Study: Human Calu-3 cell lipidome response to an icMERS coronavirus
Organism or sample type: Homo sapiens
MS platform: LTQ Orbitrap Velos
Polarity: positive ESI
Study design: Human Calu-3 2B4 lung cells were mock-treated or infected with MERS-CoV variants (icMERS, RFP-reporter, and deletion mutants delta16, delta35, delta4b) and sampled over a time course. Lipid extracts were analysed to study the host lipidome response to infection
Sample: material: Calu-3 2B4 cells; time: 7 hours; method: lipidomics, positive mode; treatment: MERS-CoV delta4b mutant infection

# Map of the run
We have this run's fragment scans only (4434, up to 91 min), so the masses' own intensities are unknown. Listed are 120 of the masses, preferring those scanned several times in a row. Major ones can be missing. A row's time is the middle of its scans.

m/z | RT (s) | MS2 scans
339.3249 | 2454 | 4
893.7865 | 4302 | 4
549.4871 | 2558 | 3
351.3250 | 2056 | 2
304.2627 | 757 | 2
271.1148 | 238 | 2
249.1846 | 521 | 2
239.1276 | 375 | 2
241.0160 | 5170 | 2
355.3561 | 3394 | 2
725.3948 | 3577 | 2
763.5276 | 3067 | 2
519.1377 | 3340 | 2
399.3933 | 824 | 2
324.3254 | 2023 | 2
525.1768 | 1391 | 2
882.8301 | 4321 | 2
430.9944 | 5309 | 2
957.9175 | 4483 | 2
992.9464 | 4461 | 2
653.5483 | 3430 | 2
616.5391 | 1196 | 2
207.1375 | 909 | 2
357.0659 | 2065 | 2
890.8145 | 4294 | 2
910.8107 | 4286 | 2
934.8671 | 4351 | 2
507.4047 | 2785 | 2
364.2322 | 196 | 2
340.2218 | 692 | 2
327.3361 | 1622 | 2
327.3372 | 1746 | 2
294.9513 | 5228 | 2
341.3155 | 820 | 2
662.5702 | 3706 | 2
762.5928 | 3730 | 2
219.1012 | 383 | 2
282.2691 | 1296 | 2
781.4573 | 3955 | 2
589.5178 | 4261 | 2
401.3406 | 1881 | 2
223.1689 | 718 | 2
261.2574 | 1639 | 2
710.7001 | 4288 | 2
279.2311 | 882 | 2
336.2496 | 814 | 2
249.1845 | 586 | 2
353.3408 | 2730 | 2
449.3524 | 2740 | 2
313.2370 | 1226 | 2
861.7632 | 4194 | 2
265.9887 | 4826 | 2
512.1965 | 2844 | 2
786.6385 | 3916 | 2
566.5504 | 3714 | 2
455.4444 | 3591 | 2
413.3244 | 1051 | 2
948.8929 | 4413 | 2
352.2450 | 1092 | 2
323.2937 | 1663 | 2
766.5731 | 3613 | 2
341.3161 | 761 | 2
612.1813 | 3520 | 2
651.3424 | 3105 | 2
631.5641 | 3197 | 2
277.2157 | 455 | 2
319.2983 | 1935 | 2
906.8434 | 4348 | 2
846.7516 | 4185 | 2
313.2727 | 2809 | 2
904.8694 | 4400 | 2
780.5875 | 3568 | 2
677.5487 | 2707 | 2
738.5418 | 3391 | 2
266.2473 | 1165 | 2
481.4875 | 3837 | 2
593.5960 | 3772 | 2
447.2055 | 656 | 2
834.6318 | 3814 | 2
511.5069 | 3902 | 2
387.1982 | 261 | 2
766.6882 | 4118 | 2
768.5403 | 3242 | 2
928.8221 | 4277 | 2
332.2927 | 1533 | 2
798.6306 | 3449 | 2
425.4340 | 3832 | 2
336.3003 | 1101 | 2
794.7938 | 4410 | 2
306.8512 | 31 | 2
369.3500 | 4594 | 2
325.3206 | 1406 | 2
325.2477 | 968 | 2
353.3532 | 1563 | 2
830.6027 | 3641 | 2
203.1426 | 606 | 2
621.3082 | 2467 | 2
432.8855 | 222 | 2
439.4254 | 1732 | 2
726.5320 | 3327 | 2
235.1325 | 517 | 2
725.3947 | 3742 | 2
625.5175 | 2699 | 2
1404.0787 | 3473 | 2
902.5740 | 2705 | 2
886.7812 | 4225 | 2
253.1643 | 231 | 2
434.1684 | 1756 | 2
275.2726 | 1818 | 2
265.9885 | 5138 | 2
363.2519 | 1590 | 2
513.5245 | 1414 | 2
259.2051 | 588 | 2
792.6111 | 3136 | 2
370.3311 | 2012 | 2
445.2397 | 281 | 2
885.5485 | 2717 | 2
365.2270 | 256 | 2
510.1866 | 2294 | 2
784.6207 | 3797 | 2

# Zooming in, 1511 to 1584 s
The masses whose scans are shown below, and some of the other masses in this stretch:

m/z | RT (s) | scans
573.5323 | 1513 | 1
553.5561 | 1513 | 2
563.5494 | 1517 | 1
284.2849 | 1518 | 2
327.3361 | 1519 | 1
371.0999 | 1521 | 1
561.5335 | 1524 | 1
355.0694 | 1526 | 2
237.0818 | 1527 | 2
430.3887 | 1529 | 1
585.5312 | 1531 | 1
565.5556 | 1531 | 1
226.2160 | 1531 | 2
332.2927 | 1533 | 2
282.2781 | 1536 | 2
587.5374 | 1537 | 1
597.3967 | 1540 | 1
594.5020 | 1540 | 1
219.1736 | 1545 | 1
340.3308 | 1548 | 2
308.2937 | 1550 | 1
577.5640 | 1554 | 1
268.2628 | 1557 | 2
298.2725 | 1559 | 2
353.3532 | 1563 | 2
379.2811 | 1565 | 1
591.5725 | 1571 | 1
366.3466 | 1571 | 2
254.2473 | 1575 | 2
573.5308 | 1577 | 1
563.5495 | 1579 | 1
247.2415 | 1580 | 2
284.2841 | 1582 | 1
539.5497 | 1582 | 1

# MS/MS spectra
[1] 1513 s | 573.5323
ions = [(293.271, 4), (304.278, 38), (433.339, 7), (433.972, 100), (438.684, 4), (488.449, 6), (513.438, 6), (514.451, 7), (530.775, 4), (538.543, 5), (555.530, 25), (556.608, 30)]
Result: Ion formula C35H70N2NaO2+; adduct and structure open. This ion alone may not settle the call.

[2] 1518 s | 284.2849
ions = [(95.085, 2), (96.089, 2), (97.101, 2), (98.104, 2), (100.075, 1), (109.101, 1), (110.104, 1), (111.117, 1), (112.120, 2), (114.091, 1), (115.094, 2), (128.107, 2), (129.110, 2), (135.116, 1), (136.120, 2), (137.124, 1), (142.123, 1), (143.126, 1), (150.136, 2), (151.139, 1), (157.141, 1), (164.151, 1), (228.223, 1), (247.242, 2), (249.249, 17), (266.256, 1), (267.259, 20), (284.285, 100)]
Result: Precursor loses NH3 to 267.259, H2O + NH3 to 249.249. Formula: undetermined. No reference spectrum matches.

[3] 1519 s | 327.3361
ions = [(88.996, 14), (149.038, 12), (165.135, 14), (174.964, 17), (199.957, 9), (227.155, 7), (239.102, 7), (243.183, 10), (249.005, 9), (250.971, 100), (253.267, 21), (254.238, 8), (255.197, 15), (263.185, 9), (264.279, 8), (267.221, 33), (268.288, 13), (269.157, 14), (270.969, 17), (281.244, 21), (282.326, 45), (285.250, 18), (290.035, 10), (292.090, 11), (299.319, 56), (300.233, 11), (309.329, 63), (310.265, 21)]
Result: Best ion formula, uncertain: C20H43N2O+. This scan alone may not settle the call.

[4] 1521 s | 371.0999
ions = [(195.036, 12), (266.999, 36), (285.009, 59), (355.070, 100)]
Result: Reads as siloxane background ion. Confidence 0.95.

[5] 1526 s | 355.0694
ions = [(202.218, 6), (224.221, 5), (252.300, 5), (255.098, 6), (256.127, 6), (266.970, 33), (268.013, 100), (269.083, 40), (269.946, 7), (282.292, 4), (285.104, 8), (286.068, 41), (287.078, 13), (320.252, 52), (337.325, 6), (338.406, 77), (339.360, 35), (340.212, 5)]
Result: Reads as inorganic or metal-containing ion. This scan alone may not settle the call. Confidence 0.78.

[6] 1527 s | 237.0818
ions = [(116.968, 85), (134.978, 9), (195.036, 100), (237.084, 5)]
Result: Reads as inorganic or metal-containing ion. Confidence 0.93.

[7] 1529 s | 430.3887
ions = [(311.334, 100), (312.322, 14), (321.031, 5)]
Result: Best ion formula, uncertain: C25H52NO4+. This scan alone may not settle the call. Much of the strong signal is not assigned to this ion.

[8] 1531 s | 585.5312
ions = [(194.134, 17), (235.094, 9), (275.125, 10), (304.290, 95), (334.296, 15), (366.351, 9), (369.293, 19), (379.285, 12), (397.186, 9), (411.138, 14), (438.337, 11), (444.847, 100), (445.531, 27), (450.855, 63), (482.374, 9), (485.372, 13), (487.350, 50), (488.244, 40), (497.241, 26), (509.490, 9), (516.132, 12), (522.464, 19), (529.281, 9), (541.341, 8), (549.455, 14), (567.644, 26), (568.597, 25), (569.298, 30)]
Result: Ion formula C36H70N2NaO2+; adduct and structure open. This ion alone may not settle the call. Much of the strong signal is not assigned to this ion.

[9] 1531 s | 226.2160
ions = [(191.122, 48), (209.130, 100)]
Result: Ion formula C14H28NO+; adduct and structure open. This scan alone may not settle the call. Much of the strong signal is not assigned to this ion.

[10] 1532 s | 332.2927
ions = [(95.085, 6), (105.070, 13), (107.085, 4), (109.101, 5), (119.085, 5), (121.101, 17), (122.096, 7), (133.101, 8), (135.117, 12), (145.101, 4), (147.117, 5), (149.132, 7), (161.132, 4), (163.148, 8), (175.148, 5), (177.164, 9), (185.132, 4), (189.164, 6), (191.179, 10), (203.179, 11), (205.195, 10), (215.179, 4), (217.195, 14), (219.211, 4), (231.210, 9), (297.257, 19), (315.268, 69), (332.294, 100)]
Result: Tentatively the lipid FA 22:4 amide (C22H37NO, [M+H]+). Confidence 0.67.
Fragment ions: 332.294 C22H38NO+ precursor; 315.268 C22H35O+ (loss of NH3); 297.257 C22H33+ (loss of H2O + NH3); 231.210 C17H27+ (loss of C5H11NO); 219.211 C16H27+ (loss of C6H11NO); 217.195 C16H25+ (loss of C6H13NO); 215.179 C16H23+ (loss of C6H15NO); 205.195 C15H25+ (loss of C7H13NO); 203.179 C15H23+ (loss of C7H15NO); 191.179 C14H23+ (loss of C8H15NO); 189.164 C14H21+ (loss of C8H17NO); 177.164 C13H21+ (loss of C9H17NO); 175.148 C13H19+ (loss of C9H19NO); 163.148 C12H19+ (loss of C10H19NO); 161.132 C12H17+ (loss of C10H21NO); 149.132 C11H17+ (loss of C11H21NO); 147.117 C11H15+ (loss of C11H23NO); 145.101 C11H13+ (loss of C11H25NO); 135.117 C10H15+ (loss of C12H23NO); 133.101 C10H13+ (loss of C12H25NO); 122.096 C8H12N+; 121.101 C9H13+; 119.085 C9H11+; 109.101 C8H13+; 107.085 C8H11+; 105.070 C8H9+; 95.085 C7H11+

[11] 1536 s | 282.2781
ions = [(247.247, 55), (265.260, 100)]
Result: Ion formula C18H36NO+; adduct and structure open. This scan alone may not settle the call. Much of the strong signal is not assigned to this ion.

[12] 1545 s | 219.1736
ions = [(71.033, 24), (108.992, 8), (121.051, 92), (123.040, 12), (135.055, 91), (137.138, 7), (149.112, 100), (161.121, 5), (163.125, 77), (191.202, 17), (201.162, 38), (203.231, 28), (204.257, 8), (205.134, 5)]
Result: Best ion formula, uncertain: C15H23O+. This scan alone may not settle the call.

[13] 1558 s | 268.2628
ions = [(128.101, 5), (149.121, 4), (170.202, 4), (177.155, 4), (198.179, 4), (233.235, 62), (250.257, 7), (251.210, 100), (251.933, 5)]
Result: Ion formula C17H34NO+; adduct and structure open. This scan alone may not settle the call. Much of the strong signal is not assigned to this ion.

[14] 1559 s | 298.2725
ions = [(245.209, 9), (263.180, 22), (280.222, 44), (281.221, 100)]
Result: Ion formula C18H36NO2+; adduct and structure open. This scan alone may not settle the call. Much of the strong signal is not assigned to this ion.

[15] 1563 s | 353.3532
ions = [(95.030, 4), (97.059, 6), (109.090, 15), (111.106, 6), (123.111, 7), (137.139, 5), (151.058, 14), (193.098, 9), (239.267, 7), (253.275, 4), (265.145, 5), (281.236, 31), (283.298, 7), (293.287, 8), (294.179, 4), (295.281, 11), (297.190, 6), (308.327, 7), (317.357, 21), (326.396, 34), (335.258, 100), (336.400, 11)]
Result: Best ion formula, uncertain: C22H45N2O+. This scan alone may not settle the call. Much of the strong signal is not assigned to this ion.

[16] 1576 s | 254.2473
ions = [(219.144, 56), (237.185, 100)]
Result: Ion formula C16H32NO+; adduct and structure open. This scan alone may not settle the call. Much of the strong signal is not assigned to this ion.

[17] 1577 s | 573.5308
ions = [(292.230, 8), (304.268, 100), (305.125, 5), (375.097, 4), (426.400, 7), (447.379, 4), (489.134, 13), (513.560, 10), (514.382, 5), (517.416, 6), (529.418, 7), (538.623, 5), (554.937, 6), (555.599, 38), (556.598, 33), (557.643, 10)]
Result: Ion formula C35H70N2NaO2+; adduct and structure open. This ion alone may not settle the call. Much of the strong signal is not assigned to this ion.

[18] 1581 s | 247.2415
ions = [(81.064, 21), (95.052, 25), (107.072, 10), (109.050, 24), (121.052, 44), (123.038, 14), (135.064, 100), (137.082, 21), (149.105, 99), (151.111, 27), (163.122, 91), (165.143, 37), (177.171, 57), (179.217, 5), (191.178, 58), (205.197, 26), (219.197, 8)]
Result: Ion formula C18H31+; adduct and structure open. This scan alone may not settle the call. Much of the strong signal is not assigned to this ion.

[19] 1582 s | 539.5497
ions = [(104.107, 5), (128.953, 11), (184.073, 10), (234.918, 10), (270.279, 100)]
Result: Best ion formula, uncertain: C34H71N2O2+. Confidence 0.73.
Fragment ions: 270.279 C17H36NO+; 104.107 C5H14NO+

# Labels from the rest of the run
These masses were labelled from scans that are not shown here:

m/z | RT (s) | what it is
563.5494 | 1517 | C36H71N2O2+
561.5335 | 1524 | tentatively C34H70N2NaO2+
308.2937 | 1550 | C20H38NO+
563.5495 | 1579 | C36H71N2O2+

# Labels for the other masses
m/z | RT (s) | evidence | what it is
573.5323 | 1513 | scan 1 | probably C35H70N2NaO2+
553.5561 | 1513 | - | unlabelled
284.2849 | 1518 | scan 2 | unlabelled
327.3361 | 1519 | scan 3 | tentatively C20H43N2O+
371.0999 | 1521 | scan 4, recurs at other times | probably a siloxane background ion (perhaps background, or a peak's tail)
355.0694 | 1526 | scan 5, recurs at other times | probably an inorganic or metal-containing ion (perhaps background, or a peak's tail)
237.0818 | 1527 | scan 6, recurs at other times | probably an inorganic or metal-containing ion (perhaps background, or a peak's tail)
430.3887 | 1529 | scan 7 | tentatively C25H52NO4+ (the spectrum may be mixed)
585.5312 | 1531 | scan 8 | probably C36H70N2NaO2+ (the spectrum may be mixed)
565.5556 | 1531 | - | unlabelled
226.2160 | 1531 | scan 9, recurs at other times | probably C14H28NO+ (the spectrum may be mixed) (perhaps background, or a peak's tail)
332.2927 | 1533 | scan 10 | tentatively FA 22:4 amide, C22H37NO [M+H]+
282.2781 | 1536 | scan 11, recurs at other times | probably C18H36NO+ (the spectrum may be mixed) (perhaps background, or a peak's tail)
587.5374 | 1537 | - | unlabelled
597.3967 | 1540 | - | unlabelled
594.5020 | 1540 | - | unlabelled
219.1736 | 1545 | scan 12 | tentatively C15H23O+
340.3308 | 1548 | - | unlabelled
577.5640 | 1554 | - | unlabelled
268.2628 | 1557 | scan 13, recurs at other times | probably C17H34NO+ (the spectrum may be mixed) (perhaps background, or a peak's tail)
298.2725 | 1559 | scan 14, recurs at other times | probably C18H36NO2+ (the spectrum may be mixed) (perhaps background, or a peak's tail)
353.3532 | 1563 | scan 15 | tentatively C22H45N2O+ (the spectrum may be mixed)
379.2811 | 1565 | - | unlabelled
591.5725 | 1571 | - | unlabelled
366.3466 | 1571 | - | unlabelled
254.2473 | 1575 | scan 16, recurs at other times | probably C16H32NO+ (the spectrum may be mixed) (perhaps background, or a peak's tail)
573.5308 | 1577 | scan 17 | probably C35H70N2NaO2+ (the spectrum may be mixed)
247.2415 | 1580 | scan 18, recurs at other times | probably C18H31+ (the spectrum may be mixed) (perhaps background, or a peak's tail)
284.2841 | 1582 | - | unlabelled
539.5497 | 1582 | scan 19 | tentatively C34H71N2O2+